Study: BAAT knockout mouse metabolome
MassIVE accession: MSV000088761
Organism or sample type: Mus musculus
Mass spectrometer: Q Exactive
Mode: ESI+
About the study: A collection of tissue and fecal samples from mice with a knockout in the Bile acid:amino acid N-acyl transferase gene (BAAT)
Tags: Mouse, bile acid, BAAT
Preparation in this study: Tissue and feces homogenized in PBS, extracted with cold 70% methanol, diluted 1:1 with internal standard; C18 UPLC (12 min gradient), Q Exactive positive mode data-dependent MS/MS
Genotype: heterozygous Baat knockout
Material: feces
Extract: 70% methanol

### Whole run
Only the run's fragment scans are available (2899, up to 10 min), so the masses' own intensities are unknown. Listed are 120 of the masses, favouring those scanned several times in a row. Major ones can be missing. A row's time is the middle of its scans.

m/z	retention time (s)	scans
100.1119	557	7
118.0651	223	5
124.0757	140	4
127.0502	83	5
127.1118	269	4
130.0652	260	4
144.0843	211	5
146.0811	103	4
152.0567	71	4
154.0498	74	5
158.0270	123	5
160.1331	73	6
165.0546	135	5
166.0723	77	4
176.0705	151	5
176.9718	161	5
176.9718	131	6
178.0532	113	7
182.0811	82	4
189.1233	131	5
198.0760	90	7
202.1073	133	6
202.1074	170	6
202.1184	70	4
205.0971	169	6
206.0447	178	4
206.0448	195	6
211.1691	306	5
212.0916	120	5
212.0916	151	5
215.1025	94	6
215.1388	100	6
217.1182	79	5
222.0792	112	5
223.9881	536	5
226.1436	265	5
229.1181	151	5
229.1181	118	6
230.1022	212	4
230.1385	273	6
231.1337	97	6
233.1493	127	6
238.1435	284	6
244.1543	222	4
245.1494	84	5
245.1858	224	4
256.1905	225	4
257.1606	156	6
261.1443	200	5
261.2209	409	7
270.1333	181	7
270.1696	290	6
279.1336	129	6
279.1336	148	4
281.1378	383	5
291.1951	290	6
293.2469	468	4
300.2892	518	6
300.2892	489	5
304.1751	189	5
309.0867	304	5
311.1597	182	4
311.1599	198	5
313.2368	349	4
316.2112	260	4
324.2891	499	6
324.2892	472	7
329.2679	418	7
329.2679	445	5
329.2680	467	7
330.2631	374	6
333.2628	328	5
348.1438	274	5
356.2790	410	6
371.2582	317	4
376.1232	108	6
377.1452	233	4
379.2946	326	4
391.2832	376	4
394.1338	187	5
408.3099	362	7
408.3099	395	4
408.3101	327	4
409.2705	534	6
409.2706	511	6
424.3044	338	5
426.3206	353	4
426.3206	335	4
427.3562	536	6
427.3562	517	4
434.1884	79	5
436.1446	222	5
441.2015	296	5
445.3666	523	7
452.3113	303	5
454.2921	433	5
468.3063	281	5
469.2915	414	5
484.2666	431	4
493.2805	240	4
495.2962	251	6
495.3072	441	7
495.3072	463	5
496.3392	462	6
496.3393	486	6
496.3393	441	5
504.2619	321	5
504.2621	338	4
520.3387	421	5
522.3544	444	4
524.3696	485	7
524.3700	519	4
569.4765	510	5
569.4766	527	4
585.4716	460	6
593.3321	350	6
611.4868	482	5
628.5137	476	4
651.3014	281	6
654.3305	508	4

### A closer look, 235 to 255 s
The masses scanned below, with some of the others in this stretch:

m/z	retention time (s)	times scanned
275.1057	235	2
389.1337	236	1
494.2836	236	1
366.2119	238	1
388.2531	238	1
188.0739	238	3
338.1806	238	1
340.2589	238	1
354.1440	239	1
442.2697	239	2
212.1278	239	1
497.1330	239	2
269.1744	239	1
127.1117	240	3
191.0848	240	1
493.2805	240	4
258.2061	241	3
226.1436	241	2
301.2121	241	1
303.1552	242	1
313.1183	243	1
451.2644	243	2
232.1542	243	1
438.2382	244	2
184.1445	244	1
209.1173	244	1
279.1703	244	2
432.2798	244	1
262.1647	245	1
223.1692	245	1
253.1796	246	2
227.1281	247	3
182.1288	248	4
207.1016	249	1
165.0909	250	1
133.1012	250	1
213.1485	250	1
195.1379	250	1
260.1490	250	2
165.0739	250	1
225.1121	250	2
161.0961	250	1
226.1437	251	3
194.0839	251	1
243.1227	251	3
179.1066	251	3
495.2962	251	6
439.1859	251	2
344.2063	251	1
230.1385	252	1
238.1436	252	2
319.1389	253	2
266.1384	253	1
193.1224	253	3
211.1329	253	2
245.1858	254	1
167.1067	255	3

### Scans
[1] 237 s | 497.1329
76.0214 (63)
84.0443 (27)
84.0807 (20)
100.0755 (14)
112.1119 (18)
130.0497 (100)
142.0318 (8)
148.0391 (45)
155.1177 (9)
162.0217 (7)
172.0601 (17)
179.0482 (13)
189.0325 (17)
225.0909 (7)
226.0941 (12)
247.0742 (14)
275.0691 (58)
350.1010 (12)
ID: Ion formula probably C20H25N4O9S+. Confidence 0.57.
Annotated peaks:
- 76.0214 = C2H6NS+
- 84.0443 = C4H6NO+
- 84.0807 = C5H10N+
- 100.0755 = C5H10NO+
- 112.1119 = C7H14N+
- 130.0497 = C5H8NO3+
- 142.0318 = C6H8NOS+
- 148.0391 = C8H6NO2+
- 155.1177 = C8H15N2O+
- 162.0217 = C5H8NO3S+
- 172.0601 = C7H10NO4+
- 226.0941 = C10H14N2O4+•
- 350.1010 = C12H20N3O7S+

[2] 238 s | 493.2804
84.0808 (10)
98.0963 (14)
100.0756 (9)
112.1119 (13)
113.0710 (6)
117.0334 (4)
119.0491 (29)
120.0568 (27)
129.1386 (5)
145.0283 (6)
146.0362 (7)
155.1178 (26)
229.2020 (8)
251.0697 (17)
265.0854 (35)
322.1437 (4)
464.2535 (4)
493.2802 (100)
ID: Ion C28H37N4O4+, likely [M+H]+ of C28H36N4O4; structure open. Confidence 0.77.
Possible structures for C28H36N4O4 [M+H]+ (probability):
- O=C1C2c3cc(ccc3OC2c2ccc(O)cc2)C2CC(O)=NCCCN1CCCCNCCCN2: 24%
- O=C1CC2NCCCNCCCCN(CCCN1)C(=O)C=Cc1ccc(O)c(c1)Oc1ccc2cc1: 20%
- O=C1CC2NCCCNCCCCN(CCCN1)C(=O)C1c3c(cccc32)OC1c1ccc(O)cc1: 6%
- O=C1CC2NCCCCNCCCN(CCCN1)C(=O)C1c3cc2ccc3OC1c1ccc(O)cc1: 3%
- other: 47%
Annotated peaks:
- 84.0808 = C5H10N+
- 98.0963 = C6H12N+
- 100.0756 = C5H10NO+
- 112.1119 = C7H14N+
- 113.0710 = C5H9N2O+
- 117.0334 = C8H5O+
- 119.0491 = C8H7O+
- 120.0568 = C8H8O+•
- 129.1386 = C7H17N2+
- 145.0283 = C9H5O2+
- 146.0362 = C9H6O2+•
- 155.1178 = C8H15N2O+
- 229.2020 = C11H25N4O+
- 251.0697 = C16H11O3+
- 265.0854 = C17H13O3+
- 322.1437 = C20H20NO3+
- 464.2535 = C27H34N3O4+
- 493.2802 = C28H37N4O4+ precursor

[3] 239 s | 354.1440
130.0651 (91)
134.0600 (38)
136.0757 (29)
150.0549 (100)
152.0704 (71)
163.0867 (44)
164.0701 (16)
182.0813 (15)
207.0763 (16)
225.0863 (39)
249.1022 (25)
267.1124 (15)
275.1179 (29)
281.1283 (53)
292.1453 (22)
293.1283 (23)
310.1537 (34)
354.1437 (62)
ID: Ion C19H20N3O4+, likely [M+H]+ of C19H19N3O4; structure open. Confidence 0.88.
Possible structures for C19H19N3O4 [M+H]+ (probability):
- Cc1ncc(CO)c(C2NC(C(=O)O)Cc3c2[nH]c2ccccc32)c1O: 46%
- Cc1ncc(CO)c(C=NC(Cc2c[nH]c3ccccc23)C(=O)O)c1O: 9%
- O=C(O)C1=CC(=CC=NC(Cc2c[nH]c3ccccc23)C(=O)O)CCN1: 3%
- other: 42%
Annotated peaks:
- 130.0651 = C9H8N+
- 134.0600 = C8H8NO+
- 136.0757 = C8H10NO+
- 150.0549 = C8H8NO2+
- 152.0704 = C8H10NO2+
- 163.0867 = C9H11N2O+
- 164.0701 = C9H10NO2+
- 182.0813 = C9H12NO3+
- 207.0763 = C10H11N2O3+
- 225.0863 = C10H13N2O4+
- 249.1022 = C16H13N2O+
- 267.1124 = C16H15N2O2+
- 275.1179 = C18H15N2O+
- 281.1283 = C17H17N2O2+
- 293.1283 = C18H17N2O2+
- 310.1537 = C18H20N3O2+
- 354.1437 = C19H20N3O4+ precursor

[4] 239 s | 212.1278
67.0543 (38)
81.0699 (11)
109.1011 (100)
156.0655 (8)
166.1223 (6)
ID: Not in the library, but it fragments like FA 9:2 offset by +57.0215 = +C2H3NO. That gives C11H17NO3 ([M+H]+). The link is tentative.
Annotated peaks:
- 67.0543 = C5H7+
- 81.0699 = C6H9+
- 109.1011 = C8H13+
- 156.0655 = C7H10NO3+
- 166.1223 = C10H16NO+

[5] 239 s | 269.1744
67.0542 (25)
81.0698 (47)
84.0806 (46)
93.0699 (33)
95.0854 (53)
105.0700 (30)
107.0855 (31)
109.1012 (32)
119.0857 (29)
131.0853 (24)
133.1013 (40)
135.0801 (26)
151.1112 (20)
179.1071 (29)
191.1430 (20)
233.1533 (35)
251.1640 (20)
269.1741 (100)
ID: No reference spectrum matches. No confident formula. Mass differences fit H2O to 251.1640, 2 H2O to 233.1533. Fragments with one fitting formula: 151.1112 C10H15O+, 135.0801 C9H11O+, 133.1013 C10H13+, 119.0857 C9H11+, 109.1012 C8H13+, 107.0855 C8H11+, 105.0700 C8H9+, 95.0854 C7H11+, 93.0699 C7H9+, 84.0806 C5H10N+, 81.0698 C6H9+, 67.0542 C5H7+.

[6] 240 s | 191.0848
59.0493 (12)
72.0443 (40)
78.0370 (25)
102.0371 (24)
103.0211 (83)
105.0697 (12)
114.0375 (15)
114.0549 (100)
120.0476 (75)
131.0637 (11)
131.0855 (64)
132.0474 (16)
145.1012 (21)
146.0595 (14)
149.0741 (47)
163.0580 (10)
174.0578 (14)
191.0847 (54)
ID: Ion formula probably C7H15N2O2S+. Confidence 0.58.
Possible structures for C7H14N2O2S [M+H]+ (probability):
- S-[2-(3-aminopropanoylamino)ethyl] ethanethioate, CC(=O)SCCNC(=O)CCN: 10%
- CC(=O)NCCC(=O)SCCN (in silico): 4%
- other: 86%
Annotated peaks:
- 59.0493 = C3H7O+
- 72.0443 = C3H6NO+
- 78.0370 = C2H8NS+
- 102.0371 = C4H8NS+
- 103.0211 = C4H7OS+
- 114.0375 = C5H8NS+
- 114.0549 = C5H8NO2+
- 120.0476 = C4H10NOS+
- 131.0637 = C5H11N2S+
- 132.0474 = C5H10NOS+
- 149.0741 = C5H13N2OS+
- 174.0578 = C7H12NO2S+
- 191.0847 = C7H15N2O2S+ precursor

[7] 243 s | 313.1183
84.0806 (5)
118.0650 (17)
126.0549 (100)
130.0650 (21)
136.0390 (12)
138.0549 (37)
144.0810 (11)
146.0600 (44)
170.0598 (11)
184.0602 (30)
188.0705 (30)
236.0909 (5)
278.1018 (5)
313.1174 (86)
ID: Tentatively Calipyridone C, Cc1cc(O)cc(=O)n1C(Cc1c[nH]c2ccccc12)C(=O)O (C17H16N2O4, [M+H]+). Confidence 0.53.
Possible structures for C17H16N2O4 [M+H]+ (probability):
- Calipyridone C, Cc1cc(O)cc(=O)n1C(Cc1c[nH]c2ccccc12)C(=O)O: 53%
- other: 47%
Annotated peaks:
- 84.0806 = C5H10N+
- 118.0650 = C8H8N+
- 126.0549 = C6H8NO2+
- 130.0650 = C9H8N+
- 136.0390 = C7H6NO2+
- 138.0549 = C7H8NO2+
- 144.0810 = C10H10N+
- 146.0600 = C9H8NO+
- 170.0598 = C11H8NO+
- 184.0602 = C8H10NO4+
- 188.0705 = C11H10NO2+
- 236.0909 = C12H14NO4+
- 313.1174 = C17H17N2O4+ precursor

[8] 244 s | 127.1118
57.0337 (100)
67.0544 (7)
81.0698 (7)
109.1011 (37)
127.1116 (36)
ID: Ion formula C8H15O+; adduct and structure open. Confidence 1.00. Class: Organooxygen compounds.
Annotated peaks:
- 57.0337 = C3H5O+
- 67.0544 = C5H7+
- 81.0698 = C6H9+
- 109.1011 = C8H13+
- 127.1116 = C8H15O+ precursor

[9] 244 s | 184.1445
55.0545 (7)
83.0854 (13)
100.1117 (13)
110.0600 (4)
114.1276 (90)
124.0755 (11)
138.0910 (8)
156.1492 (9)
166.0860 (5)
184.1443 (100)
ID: Ion C9H18N3O+, likely [M+H]+ of C9H17N3O; structure open. Confidence 0.89. Class: Carboxylic acids and derivatives.
Possible structures for C9H17N3O [M+H]+ (probability):
- CCCCCC1C(=O)N=C(N)N1C (in silico): 16%
- other: 84%
Annotated peaks:
- 55.0545 = C4H7+
- 83.0854 = C6H11+
- 100.1117 = C6H14N+
- 110.0600 = C6H8NO+
- 114.1276 = C7H16N+
- 124.0755 = C7H10NO+
- 138.0910 = C8H12NO+
- 156.1492 = C8H18N3+
- 184.1443 = C9H18N3O+ precursor

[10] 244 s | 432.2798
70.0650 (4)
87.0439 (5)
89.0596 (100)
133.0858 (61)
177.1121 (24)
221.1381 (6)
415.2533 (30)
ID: [M+NH4]+ of C18H38O10, probably Nonaethylene glycol, OCCOCCOCCOCCOCCOCCOCCOCCOCCO. Confidence 0.88. Class: Organooxygen compounds.
Possible structures for C18H38O10 [M+NH4]+ (probability):
- Nonaethylene glycol, OCCOCCOCCOCCOCCOCCOCCOCCOCCO: 88%
- other: 12%
Annotated peaks:
- 87.0439 = C4H7O2+
- 89.0596 = C4H9O2+ from *CCOCCO
- 133.0858 = C6H13O3+ from *CCOCCOCCO
- 177.1121 = C8H17O4+ from *CCOCCOCCOCCO
- 221.1381 = C10H21O5+ from *CCOCCOCCOCCOCCO
- 415.2533 = C18H39O10+

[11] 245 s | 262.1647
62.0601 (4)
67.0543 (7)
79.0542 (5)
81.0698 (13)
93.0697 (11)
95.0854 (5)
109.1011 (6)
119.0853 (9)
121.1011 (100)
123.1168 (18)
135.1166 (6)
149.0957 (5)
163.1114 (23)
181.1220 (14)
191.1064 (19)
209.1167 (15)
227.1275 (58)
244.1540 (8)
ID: Ion formula C12H24NO5+; adduct and structure open. Confidence 1.00.
Annotated peaks:
- 67.0543 = C5H7+
- 79.0542 = C6H7+
- 81.0698 = C6H9+
- 93.0697 = C7H9+
- 95.0854 = C7H11+
- 109.1011 = C8H13+
- 119.0853 = C9H11+
- 121.1011 = C9H13+
- 123.1168 = C9H15+
- 135.1166 = C10H15+
- 149.0957 = C10H13O+
- 163.1114 = C11H15O+
- 181.1220 = C11H17O2+
- 191.1064 = C12H15O2+
- 209.1167 = C12H17O3+
- 227.1275 = C12H19O4+
- 244.1540 = C12H22NO4+

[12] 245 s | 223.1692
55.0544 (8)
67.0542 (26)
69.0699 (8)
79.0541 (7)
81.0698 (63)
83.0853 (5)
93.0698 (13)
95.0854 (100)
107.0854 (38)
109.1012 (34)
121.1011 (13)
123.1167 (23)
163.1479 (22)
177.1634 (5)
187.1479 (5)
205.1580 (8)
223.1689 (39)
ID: Ion formula C14H23O2+; adduct and structure open. Confidence 1.00.
Annotated peaks:
- 55.0544 = C4H7+
- 67.0542 = C5H7+
- 69.0699 = C5H9+
- 79.0541 = C6H7+
- 81.0698 = C6H9+
- 83.0853 = C6H11+
- 93.0698 = C7H9+
- 95.0854 = C7H11+
- 107.0854 = C8H11+
- 109.1012 = C8H13+
- 121.1011 = C9H13+
- 123.1167 = C9H15+
- 163.1479 = C12H19+
- 177.1634 = C13H21+
- 187.1479 = C14H19+
- 205.1580 = C14H21O+
- 223.1689 = C14H23O2+ precursor

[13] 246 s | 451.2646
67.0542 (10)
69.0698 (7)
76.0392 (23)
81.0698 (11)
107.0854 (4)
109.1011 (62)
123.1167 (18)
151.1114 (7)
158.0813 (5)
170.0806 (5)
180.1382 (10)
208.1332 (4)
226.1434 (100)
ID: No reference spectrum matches. Ranked ion formulas (unconfirmed): C20H39N2O9+ 0.47. Fragments with one fitting formula: 158.0813 C7H12NO3+, 151.1114 C10H15O+, 123.1167 C9H15+, 109.1011 C8H13+, 81.0698 C6H9+, 76.0392 C2H6NO2+, 69.0698 C5H9+, 67.0542 C5H7+.

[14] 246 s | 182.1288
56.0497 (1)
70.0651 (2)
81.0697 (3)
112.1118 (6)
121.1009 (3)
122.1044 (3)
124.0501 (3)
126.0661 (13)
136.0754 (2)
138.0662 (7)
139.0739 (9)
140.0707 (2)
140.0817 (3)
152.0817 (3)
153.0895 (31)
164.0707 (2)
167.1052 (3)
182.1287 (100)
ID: Ion C9H16N3O+, likely [M+H]+ of C9H15N3O; structure open. This scan alone may not settle the call. Confidence 0.84.
Annotated peaks:
- 56.0497 = C3H6N+
- 70.0651 = C4H8N+
- 81.0697 = C6H9+
- 112.1118 = C7H14N+
- 124.0501 = C5H6N3O+
- 126.0661 = C5H8N3O+
- 136.0754 = C8H10NO+
- 138.0662 = C6H8N3O+
- 139.0739 = C6H9N3O+•
- 140.0817 = C6H10N3O+
- 152.0817 = C7H10N3O+
- 153.0895 = C7H11N3O+•
- 182.1287 = C9H16N3O+ precursor

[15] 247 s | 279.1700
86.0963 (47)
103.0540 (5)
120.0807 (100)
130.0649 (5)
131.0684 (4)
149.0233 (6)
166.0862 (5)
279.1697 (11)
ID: Level 3: C15H22N2O3 | [M+H]+ | H-Leu-Phe-OH or isomer | CC(C)CC(N)C(=O)NC(Cc1ccccc1)C(=O)O. (Carboxylic acids and derivatives).
Annotated peaks:
- 86.0963 = C5H12N+
- 103.0540 = C8H7+
- 120.0807 = C8H10N+
- 166.0862 = C9H12NO2+
- 279.1697 = C15H23N2O3+ precursor

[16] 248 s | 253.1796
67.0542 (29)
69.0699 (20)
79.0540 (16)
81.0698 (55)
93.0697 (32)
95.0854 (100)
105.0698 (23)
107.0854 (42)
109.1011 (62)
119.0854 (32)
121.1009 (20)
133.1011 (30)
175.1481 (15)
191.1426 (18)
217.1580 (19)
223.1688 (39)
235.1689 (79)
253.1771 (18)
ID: Ion C15H25O3+, likely [M+H]+ of C15H24O3; structure open. Confidence 0.86.
Annotated peaks:
- 67.0542 = C5H7+
- 69.0699 = C5H9+
- 79.0540 = C6H7+
- 81.0698 = C6H9+
- 93.0697 = C7H9+
- 95.0854 = C7H11+
- 105.0698 = C8H9+
- 107.0854 = C8H11+
- 109.1011 = C8H13+
- 119.0854 = C9H11+
- 121.1009 = C9H13+
- 133.1011 = C10H13+
- 175.1481 = C13H19+
- 191.1426 = C13H19O+
- 217.1580 = C15H21O+
- 223.1688 = C14H23O2+
- 235.1689 = C15H23O2+
- 253.1771 = C15H25O3+ precursor

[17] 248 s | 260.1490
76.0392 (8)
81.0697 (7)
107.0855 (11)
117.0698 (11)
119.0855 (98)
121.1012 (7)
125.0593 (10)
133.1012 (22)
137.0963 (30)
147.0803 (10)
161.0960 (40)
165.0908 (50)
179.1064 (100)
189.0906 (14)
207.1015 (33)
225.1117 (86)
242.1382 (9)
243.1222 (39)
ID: Ion formula C12H22NO5+; adduct and structure open. Confidence 1.00.
Annotated peaks:
- 81.0697 = C6H9+
- 107.0855 = C8H11+
- 117.0698 = C9H9+
- 119.0855 = C9H11+
- 121.1012 = C9H13+
- 125.0593 = C7H9O2+
- 133.1012 = C10H13+
- 137.0963 = C9H13O+
- 147.0803 = C10H11O+
- 161.0960 = C11H13O+
- 165.0908 = C10H13O2+
- 179.1064 = C11H15O2+
- 189.0906 = C12H13O2+
- 207.1015 = C12H15O3+
- 225.1117 = C12H17O4+
- 242.1382 = C12H20NO4+
- 243.1222 = C12H19O5+

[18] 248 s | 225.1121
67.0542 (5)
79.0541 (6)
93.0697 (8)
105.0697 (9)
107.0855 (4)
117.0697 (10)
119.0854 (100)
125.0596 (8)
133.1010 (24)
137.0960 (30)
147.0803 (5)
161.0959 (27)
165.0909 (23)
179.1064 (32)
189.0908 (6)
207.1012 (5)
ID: Ion formula C12H17O4+; adduct and structure open. Confidence 1.00.
Annotated peaks:
- 67.0542 = C5H7+
- 79.0541 = C6H7+
- 93.0697 = C7H9+
- 105.0697 = C8H9+
- 107.0855 = C8H11+
- 117.0697 = C9H9+
- 119.0854 = C9H11+
- 125.0596 = C7H9O2+
- 133.1010 = C10H13+
- 137.0960 = C9H13O+
- 147.0803 = C10H11O+
- 161.0959 = C11H13O+
- 165.0909 = C10H13O2+
- 179.1064 = C11H15O2+
- 189.0908 = C12H13O2+
- 207.1012 = C12H15O3+

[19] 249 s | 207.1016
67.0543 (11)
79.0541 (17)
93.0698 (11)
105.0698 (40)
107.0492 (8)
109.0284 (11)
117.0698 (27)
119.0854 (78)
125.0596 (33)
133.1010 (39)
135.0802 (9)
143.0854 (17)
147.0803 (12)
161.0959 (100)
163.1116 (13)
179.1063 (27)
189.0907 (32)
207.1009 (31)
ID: Ion formula C12H15O3+; adduct and structure open. Confidence 1.00.
Annotated peaks:
- 67.0543 = C5H7+
- 79.0541 = C6H7+
- 93.0698 = C7H9+
- 105.0698 = C8H9+
- 107.0492 = C7H7O+
- 109.0284 = C6H5O2+
- 117.0698 = C9H9+
- 119.0854 = C9H11+
- 125.0596 = C7H9O2+
- 133.1010 = C10H13+
- 135.0802 = C9H11O+
- 143.0854 = C11H11+
- 147.0803 = C10H11O+
- 161.0959 = C11H13O+
- 163.1116 = C11H15O+
- 179.1063 = C11H15O2+
- 189.0907 = C12H13O2+
- 207.1009 = C12H15O3+ precursor

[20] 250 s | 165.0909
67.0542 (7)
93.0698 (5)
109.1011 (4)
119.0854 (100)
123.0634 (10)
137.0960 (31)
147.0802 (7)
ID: Ion formula C10H13O2+; adduct and structure open. Confidence 1.00.
Annotated peaks:
- 67.0542 = C5H7+
- 93.0698 = C7H9+
- 109.1011 = C8H13+
- 119.0854 = C9H11+
- 137.0960 = C9H13O+
- 147.0802 = C10H11O+

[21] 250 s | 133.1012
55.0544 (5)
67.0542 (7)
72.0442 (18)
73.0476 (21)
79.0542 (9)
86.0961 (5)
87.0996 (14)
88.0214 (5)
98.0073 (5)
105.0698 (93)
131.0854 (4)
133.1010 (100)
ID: Ion formula C10H13+; adduct and structure open. Confidence 1.00.
Annotated peaks:
- 55.0544 = C4H7+
- 67.0542 = C5H7+
- 79.0542 = C6H7+
- 105.0698 = C8H9+
- 133.1010 = C10H13+ precursor

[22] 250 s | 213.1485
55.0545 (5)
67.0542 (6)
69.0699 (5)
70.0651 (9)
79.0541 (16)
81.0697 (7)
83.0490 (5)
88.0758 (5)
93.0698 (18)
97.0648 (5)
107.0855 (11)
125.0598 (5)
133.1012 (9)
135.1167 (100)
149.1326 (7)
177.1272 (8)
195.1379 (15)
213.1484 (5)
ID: Ion formula C12H21O3+; adduct and structure open. Confidence 1.00.
Annotated peaks:
- 55.0545 = C4H7+
- 67.0542 = C5H7+
- 69.0699 = C5H9+
- 79.0541 = C6H7+
- 81.0697 = C6H9+
- 83.0490 = C5H7O+
- 93.0698 = C7H9+
- 97.0648 = C6H9O+
- 107.0855 = C8H11+
- 125.0598 = C7H9O2+
- 133.1012 = C10H13+
- 135.1167 = C10H15+
- 149.1326 = C11H17+
- 177.1272 = C12H17O+
- 195.1379 = C12H19O2+
- 213.1484 = C12H21O3+ precursor

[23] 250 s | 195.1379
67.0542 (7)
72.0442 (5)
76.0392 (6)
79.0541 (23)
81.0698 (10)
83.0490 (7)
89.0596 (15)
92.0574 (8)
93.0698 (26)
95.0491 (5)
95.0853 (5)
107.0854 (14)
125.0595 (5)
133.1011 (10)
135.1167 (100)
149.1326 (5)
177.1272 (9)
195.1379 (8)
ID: Ion formula C12H19O2+; adduct and structure open. Confidence 1.00.
Annotated peaks:
- 67.0542 = C5H7+
- 79.0541 = C6H7+
- 81.0698 = C6H9+
- 83.0490 = C5H7O+
- 93.0698 = C7H9+
- 95.0491 = C6H7O+
- 95.0853 = C7H11+
- 107.0854 = C8H11+
- 125.0595 = C7H9O2+
- 133.1011 = C10H13+
- 135.1167 = C10H15+
- 149.1326 = C11H17+
- 177.1272 = C12H17O+
- 195.1379 = C12H19O2+ precursor

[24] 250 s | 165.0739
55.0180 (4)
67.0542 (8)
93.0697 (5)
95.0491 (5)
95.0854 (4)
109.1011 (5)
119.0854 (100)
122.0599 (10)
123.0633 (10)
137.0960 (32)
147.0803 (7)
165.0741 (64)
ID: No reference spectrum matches. No confident formula. Mass differences fit C2H2O to 123.0633. Fragments with one fitting formula: 119.0854 C9H11+, 93.0697 C7H9+, 67.0542 C5H7+.

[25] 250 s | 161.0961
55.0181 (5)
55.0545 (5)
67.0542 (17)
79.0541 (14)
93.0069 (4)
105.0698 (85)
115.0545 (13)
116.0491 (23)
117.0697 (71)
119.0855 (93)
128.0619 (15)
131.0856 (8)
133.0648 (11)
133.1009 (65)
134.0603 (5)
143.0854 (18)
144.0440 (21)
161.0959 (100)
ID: Ion formula C11H13O+; adduct and structure open. Confidence 1.00.
Annotated peaks:
- 55.0181 = C3H3O+
- 55.0545 = C4H7+
- 67.0542 = C5H7+
- 79.0541 = C6H7+
- 105.0698 = C8H9+
- 115.0545 = C9H7+
- 117.0697 = C9H9+
- 119.0855 = C9H11+
- 128.0619 = C10H8+•
- 131.0856 = C10H11+
- 133.0648 = C9H9O+
- 133.1009 = C10H13+
- 143.0854 = C11H11+
- 161.0959 = C11H13O+ precursor

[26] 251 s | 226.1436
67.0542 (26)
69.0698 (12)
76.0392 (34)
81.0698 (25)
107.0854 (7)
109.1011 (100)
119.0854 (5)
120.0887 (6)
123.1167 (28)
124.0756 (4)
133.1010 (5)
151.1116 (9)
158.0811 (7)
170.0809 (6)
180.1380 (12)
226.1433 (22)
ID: Ion formula C12H20NO3+; adduct and structure open. Confidence 1.00. Class: Carboxylic acids and derivatives.
Annotated peaks:
- 67.0542 = C5H7+
- 69.0698 = C5H9+
- 76.0392 = C2H6NO2+
- 81.0698 = C6H9+
- 107.0854 = C8H11+
- 109.1011 = C8H13+
- 119.0854 = C9H11+
- 123.1167 = C9H15+
- 124.0756 = C7H10NO+
- 133.1010 = C10H13+
- 151.1116 = C10H15O+
- 158.0811 = C7H12NO3+
- 170.0809 = C8H12NO3+
- 180.1380 = C11H18NO+
- 226.1433 = C12H20NO3+ precursor

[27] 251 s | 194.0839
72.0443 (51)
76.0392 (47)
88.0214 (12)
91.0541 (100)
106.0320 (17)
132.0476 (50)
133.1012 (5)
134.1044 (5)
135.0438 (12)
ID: Ion formula probably C7H16NO3S+. Confidence 0.54.
Annotated peaks:
- 72.0443 = C3H6NO+
- 76.0392 = C2H6NO2+
- 88.0214 = C3H6NS+
- 91.0541 = C7H7+
- 106.0320 = C3H8NOS+
- 132.0476 = C5H10NOS+

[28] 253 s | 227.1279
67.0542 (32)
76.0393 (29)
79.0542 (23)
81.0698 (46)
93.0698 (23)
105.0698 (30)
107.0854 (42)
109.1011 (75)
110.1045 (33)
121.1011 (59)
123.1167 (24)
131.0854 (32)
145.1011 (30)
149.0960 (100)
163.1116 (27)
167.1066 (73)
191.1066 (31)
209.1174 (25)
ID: Ion C12H19O4+, likely [M+H]+ of C12H18O4; structure open. Confidence 0.81.
Annotated peaks:
- 67.0542 = C5H7+
- 79.0542 = C6H7+
- 81.0698 = C6H9+
- 93.0698 = C7H9+
- 105.0698 = C8H9+
- 107.0854 = C8H11+
- 109.1011 = C8H13+
- 121.1011 = C9H13+
- 123.1167 = C9H15+
- 131.0854 = C10H11+
- 145.1011 = C11H13+
- 149.0960 = C10H13O+
- 163.1116 = C11H15O+
- 167.1066 = C10H15O2+
- 191.1066 = C12H15O2+
- 209.1174 = C12H17O3+

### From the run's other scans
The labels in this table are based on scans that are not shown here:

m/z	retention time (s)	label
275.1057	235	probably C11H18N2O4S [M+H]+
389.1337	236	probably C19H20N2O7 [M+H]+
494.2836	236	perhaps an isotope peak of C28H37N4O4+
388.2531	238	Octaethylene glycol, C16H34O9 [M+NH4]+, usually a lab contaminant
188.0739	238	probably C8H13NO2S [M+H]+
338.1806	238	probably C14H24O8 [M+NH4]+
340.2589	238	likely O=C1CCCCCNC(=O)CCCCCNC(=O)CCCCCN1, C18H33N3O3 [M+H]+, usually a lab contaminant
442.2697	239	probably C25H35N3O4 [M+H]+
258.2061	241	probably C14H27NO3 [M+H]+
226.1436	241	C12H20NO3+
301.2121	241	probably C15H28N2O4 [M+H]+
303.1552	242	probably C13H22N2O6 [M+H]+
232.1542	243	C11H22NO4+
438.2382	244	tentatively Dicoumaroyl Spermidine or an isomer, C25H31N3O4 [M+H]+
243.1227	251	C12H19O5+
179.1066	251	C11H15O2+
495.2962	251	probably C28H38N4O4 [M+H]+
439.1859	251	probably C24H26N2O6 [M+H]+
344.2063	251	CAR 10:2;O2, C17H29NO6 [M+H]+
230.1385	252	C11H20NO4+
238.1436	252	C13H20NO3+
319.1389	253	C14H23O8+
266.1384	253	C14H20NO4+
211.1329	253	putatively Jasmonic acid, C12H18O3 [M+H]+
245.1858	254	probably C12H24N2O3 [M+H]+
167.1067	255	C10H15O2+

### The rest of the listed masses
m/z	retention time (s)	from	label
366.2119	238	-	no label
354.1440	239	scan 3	probably C19H19N3O4 [M+H]+
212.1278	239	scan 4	probably C11H17NO3 [M+H]+
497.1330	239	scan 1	tentatively C20H25N4O9S+
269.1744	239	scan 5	no label
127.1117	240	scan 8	C8H15O+
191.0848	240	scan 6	tentatively C7H15N2O2S+
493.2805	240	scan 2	probably C28H36N4O4 [M+H]+
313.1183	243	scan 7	tentatively Calipyridone C, C17H16N2O4 [M+H]+
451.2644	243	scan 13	no label
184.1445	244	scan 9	probably C9H17N3O [M+H]+
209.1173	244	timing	probably [M+H-H2O]+ of the molecule that gives 227.1281 (C12H18O4)
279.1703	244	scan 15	tentatively H-Leu-Phe-OH or an isomer, C15H22N2O3 [M+H]+
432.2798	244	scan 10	likely Nonaethylene glycol, C18H38O10 [M+NH4]+, usually a lab contaminant
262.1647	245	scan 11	C12H24NO5+
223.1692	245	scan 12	C14H23O2+
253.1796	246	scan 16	probably C15H24O3 [M+H]+
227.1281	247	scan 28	probably C12H18O4 [M+H]+
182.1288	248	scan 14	probably C9H15N3O [M+H]+
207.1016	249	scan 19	C12H15O3+
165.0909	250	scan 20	C10H13O2+
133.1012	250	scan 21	C10H13+
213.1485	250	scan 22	C12H21O3+
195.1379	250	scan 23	C12H19O2+
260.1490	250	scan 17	C12H22NO5+
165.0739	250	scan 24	no label
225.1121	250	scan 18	C12H17O4+
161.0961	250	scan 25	C11H13O+
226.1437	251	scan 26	C12H20NO3+
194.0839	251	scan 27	tentatively C7H16NO3S+
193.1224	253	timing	probably [M+H-H2O]+ of the molecule that gives 211.1329 (putatively Jasmonic acid)

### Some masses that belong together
- At 247 s, 2 masses probably come from one molecule, C12H18O4: 227.1281 [M+H]+ and 209.1173 [M+H-H2O]+.
- At 253 s, 2 masses probably come from one molecule, putatively Jasmonic acid (C12H18O3): 211.1329 [M+H]+ and 193.1224 [M+H-H2O]+.